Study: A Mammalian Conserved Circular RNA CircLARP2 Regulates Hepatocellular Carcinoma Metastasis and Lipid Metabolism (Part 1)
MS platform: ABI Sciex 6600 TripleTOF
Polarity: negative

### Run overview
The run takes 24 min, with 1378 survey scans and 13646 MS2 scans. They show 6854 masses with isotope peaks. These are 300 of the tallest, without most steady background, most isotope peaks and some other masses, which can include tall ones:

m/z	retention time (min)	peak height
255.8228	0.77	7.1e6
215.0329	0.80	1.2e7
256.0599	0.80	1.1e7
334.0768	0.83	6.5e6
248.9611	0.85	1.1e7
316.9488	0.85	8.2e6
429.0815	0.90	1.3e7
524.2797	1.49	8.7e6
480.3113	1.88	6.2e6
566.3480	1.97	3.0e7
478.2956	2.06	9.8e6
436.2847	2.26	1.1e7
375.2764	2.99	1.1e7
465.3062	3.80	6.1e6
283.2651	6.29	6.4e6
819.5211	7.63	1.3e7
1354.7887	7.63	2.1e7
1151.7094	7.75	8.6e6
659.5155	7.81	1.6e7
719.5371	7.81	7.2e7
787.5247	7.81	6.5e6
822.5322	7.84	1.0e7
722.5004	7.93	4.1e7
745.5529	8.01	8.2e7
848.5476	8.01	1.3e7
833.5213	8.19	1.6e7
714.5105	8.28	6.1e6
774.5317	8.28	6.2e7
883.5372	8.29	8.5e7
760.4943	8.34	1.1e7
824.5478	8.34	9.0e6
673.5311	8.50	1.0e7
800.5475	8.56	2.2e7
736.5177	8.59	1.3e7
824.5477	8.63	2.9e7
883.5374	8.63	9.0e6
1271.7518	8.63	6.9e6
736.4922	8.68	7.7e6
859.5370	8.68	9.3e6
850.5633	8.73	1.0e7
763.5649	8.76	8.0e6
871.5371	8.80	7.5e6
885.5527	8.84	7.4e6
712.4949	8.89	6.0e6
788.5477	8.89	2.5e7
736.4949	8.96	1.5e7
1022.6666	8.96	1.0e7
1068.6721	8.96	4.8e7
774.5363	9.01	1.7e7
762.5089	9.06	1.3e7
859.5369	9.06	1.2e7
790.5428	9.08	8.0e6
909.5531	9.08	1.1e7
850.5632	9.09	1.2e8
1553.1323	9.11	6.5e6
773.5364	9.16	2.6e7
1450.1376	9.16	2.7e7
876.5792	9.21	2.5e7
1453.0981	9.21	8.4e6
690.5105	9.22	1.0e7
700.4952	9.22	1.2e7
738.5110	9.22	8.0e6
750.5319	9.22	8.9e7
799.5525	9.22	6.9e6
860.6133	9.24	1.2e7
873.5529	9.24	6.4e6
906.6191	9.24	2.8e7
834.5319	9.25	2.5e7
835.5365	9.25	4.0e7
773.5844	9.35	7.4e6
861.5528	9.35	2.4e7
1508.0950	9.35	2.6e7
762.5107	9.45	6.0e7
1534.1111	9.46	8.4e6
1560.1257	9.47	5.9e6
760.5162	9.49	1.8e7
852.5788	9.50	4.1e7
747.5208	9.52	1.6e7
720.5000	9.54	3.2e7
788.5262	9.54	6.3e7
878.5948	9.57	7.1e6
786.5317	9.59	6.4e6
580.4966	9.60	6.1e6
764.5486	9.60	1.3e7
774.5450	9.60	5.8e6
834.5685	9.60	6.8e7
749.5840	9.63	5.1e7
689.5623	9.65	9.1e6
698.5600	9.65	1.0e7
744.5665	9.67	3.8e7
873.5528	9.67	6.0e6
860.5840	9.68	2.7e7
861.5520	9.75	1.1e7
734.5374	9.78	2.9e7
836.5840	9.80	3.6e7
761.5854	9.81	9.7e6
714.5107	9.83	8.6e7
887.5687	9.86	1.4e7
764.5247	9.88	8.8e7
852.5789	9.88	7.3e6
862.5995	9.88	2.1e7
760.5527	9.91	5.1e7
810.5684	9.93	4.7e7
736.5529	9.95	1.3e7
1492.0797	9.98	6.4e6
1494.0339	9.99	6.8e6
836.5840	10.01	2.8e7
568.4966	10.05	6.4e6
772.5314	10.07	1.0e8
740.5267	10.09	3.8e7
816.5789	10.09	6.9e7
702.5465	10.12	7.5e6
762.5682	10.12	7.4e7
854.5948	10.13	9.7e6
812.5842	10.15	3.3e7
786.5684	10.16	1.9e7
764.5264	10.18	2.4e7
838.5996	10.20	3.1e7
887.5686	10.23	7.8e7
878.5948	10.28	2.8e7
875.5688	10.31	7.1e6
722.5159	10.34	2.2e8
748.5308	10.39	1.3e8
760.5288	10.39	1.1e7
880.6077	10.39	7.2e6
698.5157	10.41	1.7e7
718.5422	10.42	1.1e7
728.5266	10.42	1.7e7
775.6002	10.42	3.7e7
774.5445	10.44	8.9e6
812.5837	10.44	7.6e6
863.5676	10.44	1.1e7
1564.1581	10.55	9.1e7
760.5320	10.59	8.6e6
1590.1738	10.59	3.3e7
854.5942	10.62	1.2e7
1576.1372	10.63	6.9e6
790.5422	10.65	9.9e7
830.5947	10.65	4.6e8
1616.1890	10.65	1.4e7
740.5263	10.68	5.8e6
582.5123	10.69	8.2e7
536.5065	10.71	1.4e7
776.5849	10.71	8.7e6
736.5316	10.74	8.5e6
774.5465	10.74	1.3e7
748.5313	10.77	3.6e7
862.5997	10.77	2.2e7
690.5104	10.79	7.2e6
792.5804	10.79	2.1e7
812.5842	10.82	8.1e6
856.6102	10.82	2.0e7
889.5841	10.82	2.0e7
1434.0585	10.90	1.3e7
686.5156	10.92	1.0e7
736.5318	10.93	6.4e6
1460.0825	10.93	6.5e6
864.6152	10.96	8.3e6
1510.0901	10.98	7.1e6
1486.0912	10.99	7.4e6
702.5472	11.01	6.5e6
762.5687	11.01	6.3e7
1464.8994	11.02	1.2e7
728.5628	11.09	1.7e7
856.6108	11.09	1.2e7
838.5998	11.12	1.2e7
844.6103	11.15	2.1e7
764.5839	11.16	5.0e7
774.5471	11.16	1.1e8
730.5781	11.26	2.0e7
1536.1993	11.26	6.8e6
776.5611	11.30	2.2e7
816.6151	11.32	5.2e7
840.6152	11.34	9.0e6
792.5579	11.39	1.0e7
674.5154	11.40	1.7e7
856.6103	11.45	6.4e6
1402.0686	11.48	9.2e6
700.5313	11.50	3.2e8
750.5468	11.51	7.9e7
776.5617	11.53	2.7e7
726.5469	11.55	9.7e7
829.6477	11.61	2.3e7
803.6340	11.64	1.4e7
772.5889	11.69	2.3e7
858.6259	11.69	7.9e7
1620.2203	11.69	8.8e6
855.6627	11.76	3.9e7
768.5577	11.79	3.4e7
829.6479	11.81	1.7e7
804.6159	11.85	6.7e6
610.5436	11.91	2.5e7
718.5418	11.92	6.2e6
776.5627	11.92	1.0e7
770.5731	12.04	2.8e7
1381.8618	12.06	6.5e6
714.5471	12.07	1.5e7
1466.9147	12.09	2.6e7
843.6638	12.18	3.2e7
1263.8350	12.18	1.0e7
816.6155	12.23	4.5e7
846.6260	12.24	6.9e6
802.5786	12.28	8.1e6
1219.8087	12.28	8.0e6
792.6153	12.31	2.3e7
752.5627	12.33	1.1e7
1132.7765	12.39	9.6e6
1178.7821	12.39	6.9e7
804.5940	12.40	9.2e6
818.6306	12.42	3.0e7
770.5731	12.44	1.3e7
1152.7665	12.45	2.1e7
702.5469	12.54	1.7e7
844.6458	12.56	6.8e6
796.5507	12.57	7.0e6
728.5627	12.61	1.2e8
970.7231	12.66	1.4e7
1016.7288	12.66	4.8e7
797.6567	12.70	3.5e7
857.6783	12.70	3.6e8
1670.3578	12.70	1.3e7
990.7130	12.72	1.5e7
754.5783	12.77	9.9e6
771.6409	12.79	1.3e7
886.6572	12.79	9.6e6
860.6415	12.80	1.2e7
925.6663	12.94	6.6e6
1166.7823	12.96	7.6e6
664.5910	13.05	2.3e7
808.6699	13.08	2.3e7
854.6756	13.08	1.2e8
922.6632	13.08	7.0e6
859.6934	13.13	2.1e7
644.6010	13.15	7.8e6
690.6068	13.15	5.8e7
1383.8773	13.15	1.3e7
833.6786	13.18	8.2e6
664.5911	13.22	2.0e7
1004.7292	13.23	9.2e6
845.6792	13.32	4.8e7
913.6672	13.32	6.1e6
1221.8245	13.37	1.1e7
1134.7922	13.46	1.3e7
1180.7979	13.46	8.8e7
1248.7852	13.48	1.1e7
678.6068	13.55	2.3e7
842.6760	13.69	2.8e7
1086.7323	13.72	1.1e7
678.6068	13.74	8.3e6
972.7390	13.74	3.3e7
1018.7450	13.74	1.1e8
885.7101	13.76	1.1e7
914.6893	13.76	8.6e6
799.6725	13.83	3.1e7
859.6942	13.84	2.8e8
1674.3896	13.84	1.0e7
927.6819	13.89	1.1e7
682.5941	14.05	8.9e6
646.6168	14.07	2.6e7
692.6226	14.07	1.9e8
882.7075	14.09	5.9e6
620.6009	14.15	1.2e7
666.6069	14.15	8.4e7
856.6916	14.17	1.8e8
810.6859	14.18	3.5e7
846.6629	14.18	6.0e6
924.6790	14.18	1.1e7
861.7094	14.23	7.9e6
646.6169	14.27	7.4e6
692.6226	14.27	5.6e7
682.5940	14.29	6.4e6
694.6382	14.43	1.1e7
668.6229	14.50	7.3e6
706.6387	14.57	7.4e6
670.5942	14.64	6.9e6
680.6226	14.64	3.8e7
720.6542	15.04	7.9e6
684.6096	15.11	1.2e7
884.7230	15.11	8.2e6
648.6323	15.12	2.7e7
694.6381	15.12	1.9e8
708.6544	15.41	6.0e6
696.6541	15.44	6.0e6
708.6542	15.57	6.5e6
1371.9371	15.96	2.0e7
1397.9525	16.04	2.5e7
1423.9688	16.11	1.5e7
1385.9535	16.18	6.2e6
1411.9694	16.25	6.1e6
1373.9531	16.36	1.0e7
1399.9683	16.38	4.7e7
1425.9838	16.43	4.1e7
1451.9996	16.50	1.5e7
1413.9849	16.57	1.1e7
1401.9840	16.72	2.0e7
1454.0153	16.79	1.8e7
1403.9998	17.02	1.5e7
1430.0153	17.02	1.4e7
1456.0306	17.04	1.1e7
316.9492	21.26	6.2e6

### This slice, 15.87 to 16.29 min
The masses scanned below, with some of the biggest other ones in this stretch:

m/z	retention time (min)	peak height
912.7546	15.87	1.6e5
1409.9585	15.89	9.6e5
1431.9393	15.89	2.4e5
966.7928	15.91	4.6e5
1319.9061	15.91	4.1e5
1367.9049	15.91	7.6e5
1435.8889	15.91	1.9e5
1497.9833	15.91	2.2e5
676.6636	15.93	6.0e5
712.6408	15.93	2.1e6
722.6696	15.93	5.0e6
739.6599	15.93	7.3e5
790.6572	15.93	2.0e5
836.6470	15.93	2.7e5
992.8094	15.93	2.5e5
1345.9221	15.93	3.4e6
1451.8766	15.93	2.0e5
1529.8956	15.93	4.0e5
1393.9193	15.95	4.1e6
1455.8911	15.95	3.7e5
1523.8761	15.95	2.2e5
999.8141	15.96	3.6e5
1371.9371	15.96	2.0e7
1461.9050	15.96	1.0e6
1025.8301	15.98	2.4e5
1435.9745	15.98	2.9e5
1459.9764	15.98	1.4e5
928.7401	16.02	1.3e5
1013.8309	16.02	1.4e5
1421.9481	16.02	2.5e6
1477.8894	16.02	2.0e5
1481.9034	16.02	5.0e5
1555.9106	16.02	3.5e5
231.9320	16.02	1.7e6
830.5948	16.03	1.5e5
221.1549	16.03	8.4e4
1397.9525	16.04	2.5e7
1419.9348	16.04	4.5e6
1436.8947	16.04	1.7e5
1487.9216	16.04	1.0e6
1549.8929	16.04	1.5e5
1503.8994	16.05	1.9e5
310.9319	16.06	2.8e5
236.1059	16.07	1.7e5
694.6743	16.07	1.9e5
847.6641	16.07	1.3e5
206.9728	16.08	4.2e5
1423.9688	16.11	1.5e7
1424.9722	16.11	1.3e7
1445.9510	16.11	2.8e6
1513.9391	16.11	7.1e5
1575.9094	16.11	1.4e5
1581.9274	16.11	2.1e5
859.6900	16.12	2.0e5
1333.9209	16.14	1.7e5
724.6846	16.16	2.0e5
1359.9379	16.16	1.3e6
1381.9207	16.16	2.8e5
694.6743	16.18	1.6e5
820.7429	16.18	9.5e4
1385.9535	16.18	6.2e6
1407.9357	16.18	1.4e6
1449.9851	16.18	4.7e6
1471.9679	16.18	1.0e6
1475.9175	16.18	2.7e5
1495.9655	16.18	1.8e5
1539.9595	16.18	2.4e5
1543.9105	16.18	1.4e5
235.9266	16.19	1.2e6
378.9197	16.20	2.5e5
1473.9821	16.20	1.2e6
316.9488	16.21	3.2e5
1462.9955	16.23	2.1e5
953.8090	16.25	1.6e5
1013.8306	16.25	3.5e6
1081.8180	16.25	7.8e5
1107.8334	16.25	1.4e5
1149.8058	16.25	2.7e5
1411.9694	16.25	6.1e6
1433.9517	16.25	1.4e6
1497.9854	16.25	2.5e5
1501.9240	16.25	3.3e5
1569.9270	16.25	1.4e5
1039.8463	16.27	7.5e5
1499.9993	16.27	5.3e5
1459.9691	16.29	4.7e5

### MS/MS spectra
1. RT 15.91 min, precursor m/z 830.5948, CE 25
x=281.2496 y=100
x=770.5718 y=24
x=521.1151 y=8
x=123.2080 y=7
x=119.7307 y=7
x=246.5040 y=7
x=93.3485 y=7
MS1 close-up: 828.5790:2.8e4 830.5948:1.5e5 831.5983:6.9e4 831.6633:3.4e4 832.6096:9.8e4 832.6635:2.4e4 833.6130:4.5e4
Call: Likely the lipid PC 36:2 (C44H84NO8P, [M+HCOO]-).
Annotated peaks: 770.5718 C43H81NO8P- loss of C2H4O2; 281.2496 C18H33O2-

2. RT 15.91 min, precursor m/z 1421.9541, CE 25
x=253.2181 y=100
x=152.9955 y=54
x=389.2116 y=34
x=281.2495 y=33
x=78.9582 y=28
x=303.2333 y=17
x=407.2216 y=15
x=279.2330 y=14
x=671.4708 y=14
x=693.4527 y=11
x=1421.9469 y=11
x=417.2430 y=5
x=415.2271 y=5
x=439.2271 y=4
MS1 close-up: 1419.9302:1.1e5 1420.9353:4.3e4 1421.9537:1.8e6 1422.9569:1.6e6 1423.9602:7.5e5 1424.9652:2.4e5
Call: Best ion formula, uncertain: C79H139O17P2-. Likely class: Glycerophospholipids. A better scan would help confirm this.
Annotated peaks: 1421.9469 precursor; 439.2271 C23H36O6P-; 417.2430 C21H38O6P-; 415.2271 C21H36O6P-; 407.2216 C19H36O7P-; 389.2116 C19H34O6P-; 303.2333 C20H31O2-; 281.2495 C18H33O2-; 279.2330 C18H31O2-; 253.2181 C16H29O2-; 152.9955 C3H6O5P-

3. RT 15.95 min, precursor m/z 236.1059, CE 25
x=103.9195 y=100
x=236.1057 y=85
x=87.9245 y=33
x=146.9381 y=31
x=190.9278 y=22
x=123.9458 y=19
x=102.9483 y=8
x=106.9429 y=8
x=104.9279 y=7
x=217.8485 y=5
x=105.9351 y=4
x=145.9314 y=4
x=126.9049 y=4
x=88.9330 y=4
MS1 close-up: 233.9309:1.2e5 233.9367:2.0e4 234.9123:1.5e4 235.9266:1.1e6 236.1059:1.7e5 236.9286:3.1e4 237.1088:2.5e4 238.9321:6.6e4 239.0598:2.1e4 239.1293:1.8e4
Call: Reads as inorganic or metal-containing ion. The spectrum may be mixed.

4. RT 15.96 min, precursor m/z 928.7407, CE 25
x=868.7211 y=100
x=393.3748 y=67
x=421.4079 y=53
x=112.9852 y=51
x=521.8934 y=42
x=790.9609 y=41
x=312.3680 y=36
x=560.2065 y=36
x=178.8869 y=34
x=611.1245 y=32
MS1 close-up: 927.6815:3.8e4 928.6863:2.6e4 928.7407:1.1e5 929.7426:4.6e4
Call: Tentatively the lipid PE O-46:2 (C51H100NO7P, [M+CH3COO]-). Much of the strong signal is not assigned to this ion.

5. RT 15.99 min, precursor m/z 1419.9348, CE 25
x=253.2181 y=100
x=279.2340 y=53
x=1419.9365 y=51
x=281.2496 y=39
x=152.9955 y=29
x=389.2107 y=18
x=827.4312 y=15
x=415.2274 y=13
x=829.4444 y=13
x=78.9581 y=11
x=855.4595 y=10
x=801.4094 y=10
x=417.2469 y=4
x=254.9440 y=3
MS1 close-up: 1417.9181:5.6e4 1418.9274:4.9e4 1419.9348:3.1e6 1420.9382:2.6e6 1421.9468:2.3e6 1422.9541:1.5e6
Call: Tentatively the lipid CL 68:5 (C77H140O17P2, [M+Na-2H]-). Another ion of the same compound would help confirm this.
Annotated peaks: 1419.9365 precursor; 281.2496 C18H33O2-; 279.2340 C18H31O2-; 253.2181 C16H29O2-

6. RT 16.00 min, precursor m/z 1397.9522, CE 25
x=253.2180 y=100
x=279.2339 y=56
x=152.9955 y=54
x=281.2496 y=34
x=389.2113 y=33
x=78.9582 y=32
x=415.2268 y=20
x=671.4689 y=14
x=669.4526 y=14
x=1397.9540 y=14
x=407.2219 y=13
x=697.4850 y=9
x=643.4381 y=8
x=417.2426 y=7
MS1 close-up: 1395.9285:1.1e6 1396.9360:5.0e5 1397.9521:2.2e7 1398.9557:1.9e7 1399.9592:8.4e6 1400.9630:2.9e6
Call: Elutes with scan 5, and the two masses fit one molecule, C77H140O17P2, as [M+Na-2H]- there and [M-H]- here. Tentatively the lipid CL 68:5 (C77H140O17P2, [M-H]-). A better scan would help confirm this.
Annotated peaks: 1397.9540 precursor; 417.2426 C21H38O6P-; 415.2268 C21H36O6P-; 407.2219 C19H36O7P-; 389.2113 C19H34O6P-; 281.2496 C18H33O2-; 279.2339 C18H31O2-; 253.2180 C16H29O2-; 152.9955 C3H6O5P-

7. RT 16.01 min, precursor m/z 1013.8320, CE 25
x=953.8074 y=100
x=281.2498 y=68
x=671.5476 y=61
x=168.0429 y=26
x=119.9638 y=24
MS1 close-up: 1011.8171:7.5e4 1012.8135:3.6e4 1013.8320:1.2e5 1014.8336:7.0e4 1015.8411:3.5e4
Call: C58H114N2O9P-; most likely C57H113N2O7P as [M+HCOO]-. No structure assigned. Likely class: Sphingolipids. A better scan would help confirm this.
Candidates for C57H113N2O7P [M+HCOO]-, with the chance of each: 0.19 CCCCCCCCCCCCCC=CC(OC(=O)CCCCCCCCCCCCCCCCC)C(COP(=O)([O-])OCC[N+](C)(C)C)NC(=O)CCCCCCCCCCCCCCC; 0.09 CCCCCCCCCCCC=CC(OC(=O)CCCCCCCCCCCCCCCCC)C(COP(=O)([O-])OCC[N+](C)(C)C)NC(=O)CCCCCCCCCCCCCCCCC; 0.03 CCCCCCCCCCCCC=CC(OC(=O)CCCCCCCCCCCCCCCCC)C(COP(=O)([O-])OCC[N+](C)(C)C)NC(=O)CCCCCCCCCCCCCCCC; 0.69 none of these
Annotated peaks: 953.8074 C56H110N2O7P- loss of C2H4O2; 281.2498 C18H33O2-; 168.0429 C4H11NO4P-

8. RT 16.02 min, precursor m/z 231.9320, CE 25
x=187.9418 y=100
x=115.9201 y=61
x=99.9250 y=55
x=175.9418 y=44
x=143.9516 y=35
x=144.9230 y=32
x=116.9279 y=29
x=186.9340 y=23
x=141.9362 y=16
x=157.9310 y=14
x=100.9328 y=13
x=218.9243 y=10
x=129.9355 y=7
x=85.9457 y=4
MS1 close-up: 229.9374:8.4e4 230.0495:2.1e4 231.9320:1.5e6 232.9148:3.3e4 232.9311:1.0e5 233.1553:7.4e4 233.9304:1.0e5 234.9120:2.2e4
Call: Reads as inorganic or metal-containing ion.

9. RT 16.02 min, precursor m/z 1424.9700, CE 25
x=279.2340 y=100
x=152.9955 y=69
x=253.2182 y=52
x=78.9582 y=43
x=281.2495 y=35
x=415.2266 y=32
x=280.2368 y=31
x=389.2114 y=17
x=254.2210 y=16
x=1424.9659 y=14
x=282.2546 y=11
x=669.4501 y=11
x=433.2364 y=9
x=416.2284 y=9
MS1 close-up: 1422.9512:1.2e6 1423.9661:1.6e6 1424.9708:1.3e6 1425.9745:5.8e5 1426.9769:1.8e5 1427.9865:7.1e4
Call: Best ion formula, uncertain: C79H141O17P2-. What was isolated is the M+1 isotope of that ion.

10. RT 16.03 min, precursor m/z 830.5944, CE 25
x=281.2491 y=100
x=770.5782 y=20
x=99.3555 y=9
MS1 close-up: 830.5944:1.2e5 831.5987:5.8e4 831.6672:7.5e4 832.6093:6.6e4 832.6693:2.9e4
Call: C45H85NO10P-; most likely C44H84NO8P as [M+HCOO]-. No structure assigned.
Annotated peaks: 281.2491 C18H33O2-

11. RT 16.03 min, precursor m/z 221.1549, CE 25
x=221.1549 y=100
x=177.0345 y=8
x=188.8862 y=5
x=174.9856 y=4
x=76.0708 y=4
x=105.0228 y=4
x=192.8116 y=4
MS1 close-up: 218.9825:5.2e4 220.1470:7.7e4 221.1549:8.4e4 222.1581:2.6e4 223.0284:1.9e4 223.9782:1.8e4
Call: The ion is C14H21O2-. May be an in-source fragment.

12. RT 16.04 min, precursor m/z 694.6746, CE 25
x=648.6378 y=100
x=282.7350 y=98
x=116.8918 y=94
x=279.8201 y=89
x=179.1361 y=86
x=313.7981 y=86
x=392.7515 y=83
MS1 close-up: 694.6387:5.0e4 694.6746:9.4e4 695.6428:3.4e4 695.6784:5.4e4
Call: Reads as inorganic or metal-containing ion.

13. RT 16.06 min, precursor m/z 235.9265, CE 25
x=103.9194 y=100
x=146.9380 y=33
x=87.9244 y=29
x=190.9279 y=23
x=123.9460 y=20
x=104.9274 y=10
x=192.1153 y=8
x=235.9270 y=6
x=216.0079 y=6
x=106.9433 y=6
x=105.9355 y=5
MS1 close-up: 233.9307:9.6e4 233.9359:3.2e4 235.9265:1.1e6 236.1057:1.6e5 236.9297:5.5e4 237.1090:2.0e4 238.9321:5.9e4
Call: Reads as inorganic or metal-containing ion.

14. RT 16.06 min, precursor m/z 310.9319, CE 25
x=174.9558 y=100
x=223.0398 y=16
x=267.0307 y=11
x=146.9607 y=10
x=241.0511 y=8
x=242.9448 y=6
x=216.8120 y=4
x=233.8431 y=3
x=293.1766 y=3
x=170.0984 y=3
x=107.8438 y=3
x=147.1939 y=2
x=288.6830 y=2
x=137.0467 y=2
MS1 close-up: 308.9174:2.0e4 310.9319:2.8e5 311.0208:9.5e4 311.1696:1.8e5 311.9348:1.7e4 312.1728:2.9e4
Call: Reads as inorganic or metal-containing ion. A better scan would help confirm this.

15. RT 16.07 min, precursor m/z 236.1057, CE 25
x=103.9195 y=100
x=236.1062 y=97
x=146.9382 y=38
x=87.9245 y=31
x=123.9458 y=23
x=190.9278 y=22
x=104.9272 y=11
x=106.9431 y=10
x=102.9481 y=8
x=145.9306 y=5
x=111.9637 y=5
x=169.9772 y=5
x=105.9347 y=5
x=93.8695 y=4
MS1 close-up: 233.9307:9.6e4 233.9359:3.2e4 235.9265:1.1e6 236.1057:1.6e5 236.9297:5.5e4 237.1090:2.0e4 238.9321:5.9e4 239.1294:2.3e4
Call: Reads as inorganic or metal-containing ion. The spectrum may be mixed.

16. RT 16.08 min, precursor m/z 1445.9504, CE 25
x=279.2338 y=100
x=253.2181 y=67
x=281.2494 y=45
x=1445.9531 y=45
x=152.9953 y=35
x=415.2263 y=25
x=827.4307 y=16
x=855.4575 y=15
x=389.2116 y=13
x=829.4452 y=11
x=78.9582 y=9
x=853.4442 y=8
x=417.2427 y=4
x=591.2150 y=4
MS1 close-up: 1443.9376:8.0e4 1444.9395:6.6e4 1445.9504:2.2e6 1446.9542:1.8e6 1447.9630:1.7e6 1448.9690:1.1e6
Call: Best ion formula, uncertain: C79H140NaO17P2-. Another ion of the same compound would help confirm this.
Annotated peaks: 1445.9531 precursor; 281.2494 C18H33O2-; 279.2338 C18H31O2-; 253.2181 C16H29O2-

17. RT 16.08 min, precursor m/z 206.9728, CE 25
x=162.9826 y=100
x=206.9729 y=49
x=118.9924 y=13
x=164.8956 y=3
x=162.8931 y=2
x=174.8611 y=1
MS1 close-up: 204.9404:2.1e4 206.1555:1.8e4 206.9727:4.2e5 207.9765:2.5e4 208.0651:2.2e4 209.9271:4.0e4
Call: Reads as inorganic or metal-containing ion.

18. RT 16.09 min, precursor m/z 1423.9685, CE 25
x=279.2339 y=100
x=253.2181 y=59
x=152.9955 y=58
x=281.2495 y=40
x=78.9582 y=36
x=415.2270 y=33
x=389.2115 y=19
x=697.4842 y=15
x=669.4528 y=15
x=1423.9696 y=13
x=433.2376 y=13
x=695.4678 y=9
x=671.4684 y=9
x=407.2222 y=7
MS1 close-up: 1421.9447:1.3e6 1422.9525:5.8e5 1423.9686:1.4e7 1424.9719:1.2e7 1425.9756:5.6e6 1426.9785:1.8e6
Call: Best ion formula, uncertain: C79H141O17P2-.
Annotated peaks: 1423.9696 precursor; 433.2376 C21H38O7P-; 415.2270 C21H36O6P-; 407.2222 C19H36O7P-; 389.2115 C19H34O6P-; 281.2495 C18H33O2-; 279.2339 C18H31O2-; 253.2181 C16H29O2-; 152.9955 C3H6O5P-

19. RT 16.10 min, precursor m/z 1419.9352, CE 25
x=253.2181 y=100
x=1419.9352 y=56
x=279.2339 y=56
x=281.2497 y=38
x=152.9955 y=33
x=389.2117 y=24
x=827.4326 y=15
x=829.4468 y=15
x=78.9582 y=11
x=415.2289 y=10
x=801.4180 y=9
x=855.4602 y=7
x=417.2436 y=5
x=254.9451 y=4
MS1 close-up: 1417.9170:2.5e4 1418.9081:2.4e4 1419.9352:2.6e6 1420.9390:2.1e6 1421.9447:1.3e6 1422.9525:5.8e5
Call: Tentatively the lipid CL 68:5 (C77H140O17P2, [M+Na-2H]-). Another ion of the same compound would help confirm this.
Annotated peaks: 1419.9352 precursor; 415.2289 C28H31O3-; 281.2497 C18H33O2-; 279.2339 C18H31O2-; 254.9451 C3H6NaO8P2-; 253.2181 C16H29O2-

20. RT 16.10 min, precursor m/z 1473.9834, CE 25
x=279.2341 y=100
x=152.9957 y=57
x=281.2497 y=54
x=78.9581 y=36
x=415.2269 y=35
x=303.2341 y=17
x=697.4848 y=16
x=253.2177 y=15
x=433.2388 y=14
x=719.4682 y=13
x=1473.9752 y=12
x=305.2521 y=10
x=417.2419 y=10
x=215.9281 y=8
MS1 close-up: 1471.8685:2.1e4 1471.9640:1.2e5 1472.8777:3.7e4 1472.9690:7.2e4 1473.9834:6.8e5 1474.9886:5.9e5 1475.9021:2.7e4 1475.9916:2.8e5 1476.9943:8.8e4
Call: Best ion formula, uncertain: C83H143O17P2-. A better scan would help confirm this.
Annotated peaks: 1473.9752 precursor; 433.2388 C28H33O4-; 417.2419 C21H38O6P-; 415.2269 C21H36O6P-; 303.2341 C20H31O2-; 281.2497 C18H33O2-; 279.2341 C18H31O2-; 253.2177 C16H29O2-; 152.9957 C3H6O5P-

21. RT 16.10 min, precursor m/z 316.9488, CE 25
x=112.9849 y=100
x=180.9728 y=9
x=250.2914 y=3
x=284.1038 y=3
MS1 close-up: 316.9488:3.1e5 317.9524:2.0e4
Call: Reads as inorganic or metal-containing ion.

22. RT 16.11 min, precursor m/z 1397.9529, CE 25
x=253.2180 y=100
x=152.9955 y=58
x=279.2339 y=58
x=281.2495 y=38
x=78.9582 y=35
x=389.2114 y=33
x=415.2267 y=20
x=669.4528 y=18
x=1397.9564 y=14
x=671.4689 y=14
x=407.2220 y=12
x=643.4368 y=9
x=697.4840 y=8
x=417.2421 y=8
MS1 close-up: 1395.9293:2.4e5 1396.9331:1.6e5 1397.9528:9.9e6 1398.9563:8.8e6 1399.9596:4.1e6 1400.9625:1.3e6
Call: Appears at about the same time as scan 5, and the two masses fit one molecule, C77H140O17P2, as [M+Na-2H]- there and [M-H]- here. Tentatively the lipid CL 68:5 (C77H140O17P2, [M-H]-). A better scan would help confirm this.
Annotated peaks: 1397.9564 precursor; 417.2421 C21H38O6P-; 415.2267 C21H36O6P-; 407.2220 C19H36O7P-; 389.2114 C19H34O6P-; 281.2495 C18H33O2-; 279.2339 C18H31O2-; 253.2180 C16H29O2-; 152.9955 C3H6O5P-

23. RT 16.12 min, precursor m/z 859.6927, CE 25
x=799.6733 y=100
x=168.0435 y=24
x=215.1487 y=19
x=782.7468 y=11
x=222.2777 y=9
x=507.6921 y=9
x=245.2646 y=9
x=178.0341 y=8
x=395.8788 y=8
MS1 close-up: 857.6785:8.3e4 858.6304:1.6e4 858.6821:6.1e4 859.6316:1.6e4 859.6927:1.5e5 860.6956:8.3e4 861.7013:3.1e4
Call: Level 3: SM 42:1;O2 | C47H95N2O6P | [M+HCOO]-.
Annotated peaks: 799.6733 C46H92N2O6P- loss of C2H4O2; 168.0435 C4H11NO4P-

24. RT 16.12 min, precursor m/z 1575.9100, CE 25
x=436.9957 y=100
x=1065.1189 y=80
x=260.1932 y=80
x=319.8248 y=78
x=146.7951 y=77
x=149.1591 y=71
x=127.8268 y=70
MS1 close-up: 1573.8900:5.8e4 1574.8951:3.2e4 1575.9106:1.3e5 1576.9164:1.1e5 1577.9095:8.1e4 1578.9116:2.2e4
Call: Best ion formula, uncertain: C80H135O30-. Much of the strong signal is not assigned to this ion.

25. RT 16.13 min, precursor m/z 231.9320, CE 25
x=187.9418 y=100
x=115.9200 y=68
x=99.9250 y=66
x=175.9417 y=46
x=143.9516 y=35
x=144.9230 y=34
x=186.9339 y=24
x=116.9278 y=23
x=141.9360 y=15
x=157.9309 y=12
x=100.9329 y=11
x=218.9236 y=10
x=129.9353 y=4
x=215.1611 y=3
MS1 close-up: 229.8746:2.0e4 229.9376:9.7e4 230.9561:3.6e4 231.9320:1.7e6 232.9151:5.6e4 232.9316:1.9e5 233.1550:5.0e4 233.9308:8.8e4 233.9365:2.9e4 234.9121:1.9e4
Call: Reads as inorganic or metal-containing ion.

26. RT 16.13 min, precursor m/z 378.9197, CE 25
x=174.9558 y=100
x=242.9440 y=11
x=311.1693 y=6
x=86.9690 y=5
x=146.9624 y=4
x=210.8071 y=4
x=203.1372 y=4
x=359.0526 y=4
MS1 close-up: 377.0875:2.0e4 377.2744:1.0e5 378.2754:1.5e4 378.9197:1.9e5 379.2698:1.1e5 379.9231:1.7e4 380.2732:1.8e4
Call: Reads as inorganic or metal-containing ion.

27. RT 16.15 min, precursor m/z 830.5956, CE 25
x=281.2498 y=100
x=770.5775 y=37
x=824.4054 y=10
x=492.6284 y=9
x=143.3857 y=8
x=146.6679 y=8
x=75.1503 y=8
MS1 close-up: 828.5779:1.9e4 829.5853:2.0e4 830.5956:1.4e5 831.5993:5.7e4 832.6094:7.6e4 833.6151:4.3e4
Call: Likely the lipid PC 36:2 (C44H84NO8P, [M+HCOO]-).
Annotated peaks: 281.2498 C18H33O2-

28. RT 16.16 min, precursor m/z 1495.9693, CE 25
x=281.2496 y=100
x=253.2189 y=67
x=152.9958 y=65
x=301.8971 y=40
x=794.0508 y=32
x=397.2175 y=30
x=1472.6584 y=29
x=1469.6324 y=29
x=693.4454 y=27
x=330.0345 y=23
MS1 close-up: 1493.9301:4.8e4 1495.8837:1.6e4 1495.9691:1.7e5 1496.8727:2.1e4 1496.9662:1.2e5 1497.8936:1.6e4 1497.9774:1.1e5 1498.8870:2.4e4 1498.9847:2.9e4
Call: Tentatively the lipid CL 76:12 (C85H142O17P2, [M-H]-).
Annotated peaks: 397.2175 C28H29O2-; 281.2496 C18H33O2-; 253.2189 C16H29O2-; 152.9958 C3H6O5P-

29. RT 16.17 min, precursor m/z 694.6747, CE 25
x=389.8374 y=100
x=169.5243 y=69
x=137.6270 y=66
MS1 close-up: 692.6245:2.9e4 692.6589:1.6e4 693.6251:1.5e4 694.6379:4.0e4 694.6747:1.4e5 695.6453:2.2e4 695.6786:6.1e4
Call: Best ion formula, uncertain: C44H88NO4-. A better scan would help confirm this. Much of the strong signal is not assigned to this ion.

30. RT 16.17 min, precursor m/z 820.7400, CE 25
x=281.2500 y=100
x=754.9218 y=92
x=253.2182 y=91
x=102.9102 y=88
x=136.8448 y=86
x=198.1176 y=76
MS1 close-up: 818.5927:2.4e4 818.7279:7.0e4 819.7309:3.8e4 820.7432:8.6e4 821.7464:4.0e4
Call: Best ion formula, uncertain: C51H98NO6-. A better scan would help confirm this. Much of the strong signal is not assigned to this ion.

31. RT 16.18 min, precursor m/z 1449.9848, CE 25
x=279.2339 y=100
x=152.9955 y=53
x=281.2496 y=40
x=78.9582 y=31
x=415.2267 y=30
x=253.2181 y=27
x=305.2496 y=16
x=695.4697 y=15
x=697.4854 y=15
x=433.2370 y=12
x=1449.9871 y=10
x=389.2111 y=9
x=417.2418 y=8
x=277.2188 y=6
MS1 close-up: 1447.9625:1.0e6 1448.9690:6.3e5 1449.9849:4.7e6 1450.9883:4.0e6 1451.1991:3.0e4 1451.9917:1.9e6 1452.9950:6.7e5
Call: Best ion formula, uncertain: C81H143O17P2-.
Annotated peaks: 1449.9871 precursor; 433.2370 C21H38O7P-; 417.2418 C21H38O6P-; 415.2267 C21H36O6P-; 389.2111 C19H34O6P-; 305.2496 C20H33O2-; 281.2496 C18H33O2-; 279.2339 C18H31O2-; 277.2188 C18H29O2-; 253.2181 C16H29O2-; 152.9955 C3H6O5P-

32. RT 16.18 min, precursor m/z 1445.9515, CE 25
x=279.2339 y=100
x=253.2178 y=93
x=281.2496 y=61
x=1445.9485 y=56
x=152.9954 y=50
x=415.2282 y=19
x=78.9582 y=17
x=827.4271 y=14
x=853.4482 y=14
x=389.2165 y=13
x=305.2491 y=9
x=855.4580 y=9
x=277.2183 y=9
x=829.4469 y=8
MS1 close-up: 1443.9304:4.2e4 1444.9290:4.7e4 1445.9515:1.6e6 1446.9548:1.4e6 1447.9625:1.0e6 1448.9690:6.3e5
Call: Best ion formula, uncertain: C79H140NaO17P2-. Another ion of the same compound would help confirm this.
Annotated peaks: 1445.9485 precursor; 415.2282 C28H31O3-; 305.2491 C20H33O2-; 281.2496 C18H33O2-; 279.2339 C18H31O2-; 277.2183 C18H29O2-; 253.2178 C16H29O2-

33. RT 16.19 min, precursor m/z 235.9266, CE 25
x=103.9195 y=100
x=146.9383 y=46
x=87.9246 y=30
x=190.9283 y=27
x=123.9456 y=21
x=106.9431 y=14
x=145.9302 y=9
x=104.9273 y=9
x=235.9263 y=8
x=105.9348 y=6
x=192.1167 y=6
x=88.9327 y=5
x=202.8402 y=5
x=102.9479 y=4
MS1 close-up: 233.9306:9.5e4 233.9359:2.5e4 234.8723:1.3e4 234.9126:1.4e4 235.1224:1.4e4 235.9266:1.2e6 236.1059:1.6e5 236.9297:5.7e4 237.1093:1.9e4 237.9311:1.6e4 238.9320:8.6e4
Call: Reads as inorganic or metal-containing ion.

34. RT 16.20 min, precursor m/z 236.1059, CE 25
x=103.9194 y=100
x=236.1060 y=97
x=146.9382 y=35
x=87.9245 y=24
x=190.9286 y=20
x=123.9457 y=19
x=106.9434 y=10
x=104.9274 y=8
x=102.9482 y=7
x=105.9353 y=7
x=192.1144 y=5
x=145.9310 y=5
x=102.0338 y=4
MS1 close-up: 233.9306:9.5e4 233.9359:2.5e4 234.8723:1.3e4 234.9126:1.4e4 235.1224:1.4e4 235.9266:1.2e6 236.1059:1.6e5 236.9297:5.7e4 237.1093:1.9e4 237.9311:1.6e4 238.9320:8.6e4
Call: Reads as inorganic or metal-containing ion. The spectrum may be mixed.

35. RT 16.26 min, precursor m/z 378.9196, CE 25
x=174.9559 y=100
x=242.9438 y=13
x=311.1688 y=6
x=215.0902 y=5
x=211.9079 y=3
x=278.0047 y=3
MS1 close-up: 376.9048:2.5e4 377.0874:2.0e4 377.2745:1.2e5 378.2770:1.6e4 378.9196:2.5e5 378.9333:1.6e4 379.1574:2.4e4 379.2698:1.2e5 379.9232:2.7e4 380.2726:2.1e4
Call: Reads as inorganic or metal-containing ion.

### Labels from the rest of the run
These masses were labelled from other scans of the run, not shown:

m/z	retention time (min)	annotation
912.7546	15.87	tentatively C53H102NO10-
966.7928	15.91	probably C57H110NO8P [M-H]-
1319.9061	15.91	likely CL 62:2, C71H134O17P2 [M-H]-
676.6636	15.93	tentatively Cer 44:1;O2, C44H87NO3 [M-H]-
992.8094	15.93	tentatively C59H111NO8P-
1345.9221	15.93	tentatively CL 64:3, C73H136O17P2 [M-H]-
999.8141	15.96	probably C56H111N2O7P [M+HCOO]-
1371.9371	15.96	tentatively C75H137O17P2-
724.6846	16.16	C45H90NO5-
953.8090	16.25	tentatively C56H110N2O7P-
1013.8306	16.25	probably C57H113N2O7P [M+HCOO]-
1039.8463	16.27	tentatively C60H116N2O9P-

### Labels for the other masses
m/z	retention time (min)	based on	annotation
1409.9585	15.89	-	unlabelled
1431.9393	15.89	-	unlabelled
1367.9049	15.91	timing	probably [M+Na-2H]- of the molecule that gives 1345.9221 (tentatively CL 64:3)
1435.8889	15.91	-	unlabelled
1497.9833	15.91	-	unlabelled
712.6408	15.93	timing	probably [M+Cl]- of the molecule that gives 676.6636 (tentatively Cer 44:1;O2)
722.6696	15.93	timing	probably [M+HCOO]- of the molecule that gives 676.6636 (tentatively Cer 44:1;O2)
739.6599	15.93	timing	probably [M+NO3]- of the molecule that gives 676.6636 (tentatively Cer 44:1;O2)
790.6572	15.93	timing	probably [M+CF3COO]- of the molecule that gives 676.6636 (tentatively Cer 44:1;O2)
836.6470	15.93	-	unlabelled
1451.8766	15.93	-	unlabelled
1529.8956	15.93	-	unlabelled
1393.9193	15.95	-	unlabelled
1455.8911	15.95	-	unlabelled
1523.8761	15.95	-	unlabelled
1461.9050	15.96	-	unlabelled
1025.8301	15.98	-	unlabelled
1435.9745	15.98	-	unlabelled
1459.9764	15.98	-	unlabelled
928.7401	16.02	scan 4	tentatively PE O-46:2, C51H100NO7P [M+CH3COO]- (the spectrum may be mixed)
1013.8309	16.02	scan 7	probably C57H113N2O7P [M+HCOO]-
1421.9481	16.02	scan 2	tentatively C79H139O17P2-
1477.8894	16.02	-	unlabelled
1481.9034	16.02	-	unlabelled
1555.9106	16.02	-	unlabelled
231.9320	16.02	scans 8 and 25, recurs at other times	probably an inorganic or metal-containing ion (perhaps background, or a peak's tail)
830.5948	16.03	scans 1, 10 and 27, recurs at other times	likely PC 36:2, C44H84NO8P [M+HCOO]- (perhaps background, or a peak's tail)
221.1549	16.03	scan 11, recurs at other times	probably C14H21O2- (perhaps background, or a peak's tail)
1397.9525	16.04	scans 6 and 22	tentatively CL 68:5, C77H140O17P2 [M-H]-
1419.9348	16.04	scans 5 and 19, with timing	probably [M+Na-2H]- of the molecule that gives 1397.9525 (tentatively CL 68:5)
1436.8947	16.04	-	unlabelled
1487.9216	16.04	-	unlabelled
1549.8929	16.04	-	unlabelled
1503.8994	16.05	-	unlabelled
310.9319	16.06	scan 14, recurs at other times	probably an inorganic or metal-containing ion (perhaps background, or a peak's tail)
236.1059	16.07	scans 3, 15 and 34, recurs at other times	probably an inorganic or metal-containing ion (perhaps background, or a peak's tail)
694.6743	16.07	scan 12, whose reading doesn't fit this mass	unlabelled
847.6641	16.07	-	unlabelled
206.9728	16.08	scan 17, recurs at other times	probably an inorganic or metal-containing ion (perhaps background, or a peak's tail)
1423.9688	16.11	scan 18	tentatively C79H141O17P2-
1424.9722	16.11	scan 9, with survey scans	probably an isotope peak of 1423.9688
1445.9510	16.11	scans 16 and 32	tentatively C79H140NaO17P2-
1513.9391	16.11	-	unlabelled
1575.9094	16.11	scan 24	tentatively C80H135O30- (the spectrum may be mixed)
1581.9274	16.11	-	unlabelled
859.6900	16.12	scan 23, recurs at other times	SM 42:1;O2, C47H95N2O6P [M+HCOO]- (perhaps background, or a peak's tail)
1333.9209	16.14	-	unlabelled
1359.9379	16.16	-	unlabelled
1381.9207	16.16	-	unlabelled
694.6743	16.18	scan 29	tentatively C44H88NO4- (the spectrum may be mixed)
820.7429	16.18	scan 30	tentatively C51H98NO6- (the spectrum may be mixed)
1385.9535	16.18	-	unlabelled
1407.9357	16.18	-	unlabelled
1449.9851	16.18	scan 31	tentatively C81H143O17P2-
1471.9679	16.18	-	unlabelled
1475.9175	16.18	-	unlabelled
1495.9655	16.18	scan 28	tentatively CL 76:12, C85H142O17P2 [M-H]-
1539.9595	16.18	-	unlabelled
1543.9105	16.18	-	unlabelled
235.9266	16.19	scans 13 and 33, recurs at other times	probably an inorganic or metal-containing ion (perhaps background, or a peak's tail)
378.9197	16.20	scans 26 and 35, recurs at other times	probably an inorganic or metal-containing ion (perhaps background, or a peak's tail)
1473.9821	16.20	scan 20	tentatively C83H143O17P2-
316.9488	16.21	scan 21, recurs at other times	probably an inorganic or metal-containing ion (perhaps background, or a peak's tail)
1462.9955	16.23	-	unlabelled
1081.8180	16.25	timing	probably [M+HCOO+HCOONa]- of the molecule that gives 1013.8306 (C57H113N2O7P)
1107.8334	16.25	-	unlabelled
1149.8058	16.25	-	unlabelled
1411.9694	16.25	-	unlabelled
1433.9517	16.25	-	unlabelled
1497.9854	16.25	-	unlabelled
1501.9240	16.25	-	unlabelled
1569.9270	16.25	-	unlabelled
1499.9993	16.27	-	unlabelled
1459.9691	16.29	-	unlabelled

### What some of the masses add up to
- At 15.93 min, 2 masses probably come from one molecule, tentatively CL 64:3 (C73H136O17P2): 1345.9221 [M-H]- and 1367.9049 [M+Na-2H]-.
- At 15.93 min, 5 masses probably come from one molecule, tentatively Cer 44:1;O2 (C44H87NO3): 676.6636 [M-H]-, 722.6696 [M+HCOO]-, 712.6408 [M+Cl]-, 739.6599 [M+NO3]- and 790.6572 [M+CF3COO]-.
- At 16.04 min, 2 masses probably come from one molecule, tentatively CL 68:5 (C77H140O17P2): 1397.9525 [M-H]- and 1419.9348 [M+Na-2H]-.
- At 16.25 min, 2 masses probably come from one molecule, C57H113N2O7P: 1013.8306 [M+HCOO]- and 1081.8180 [M+HCOO+HCOONa]-.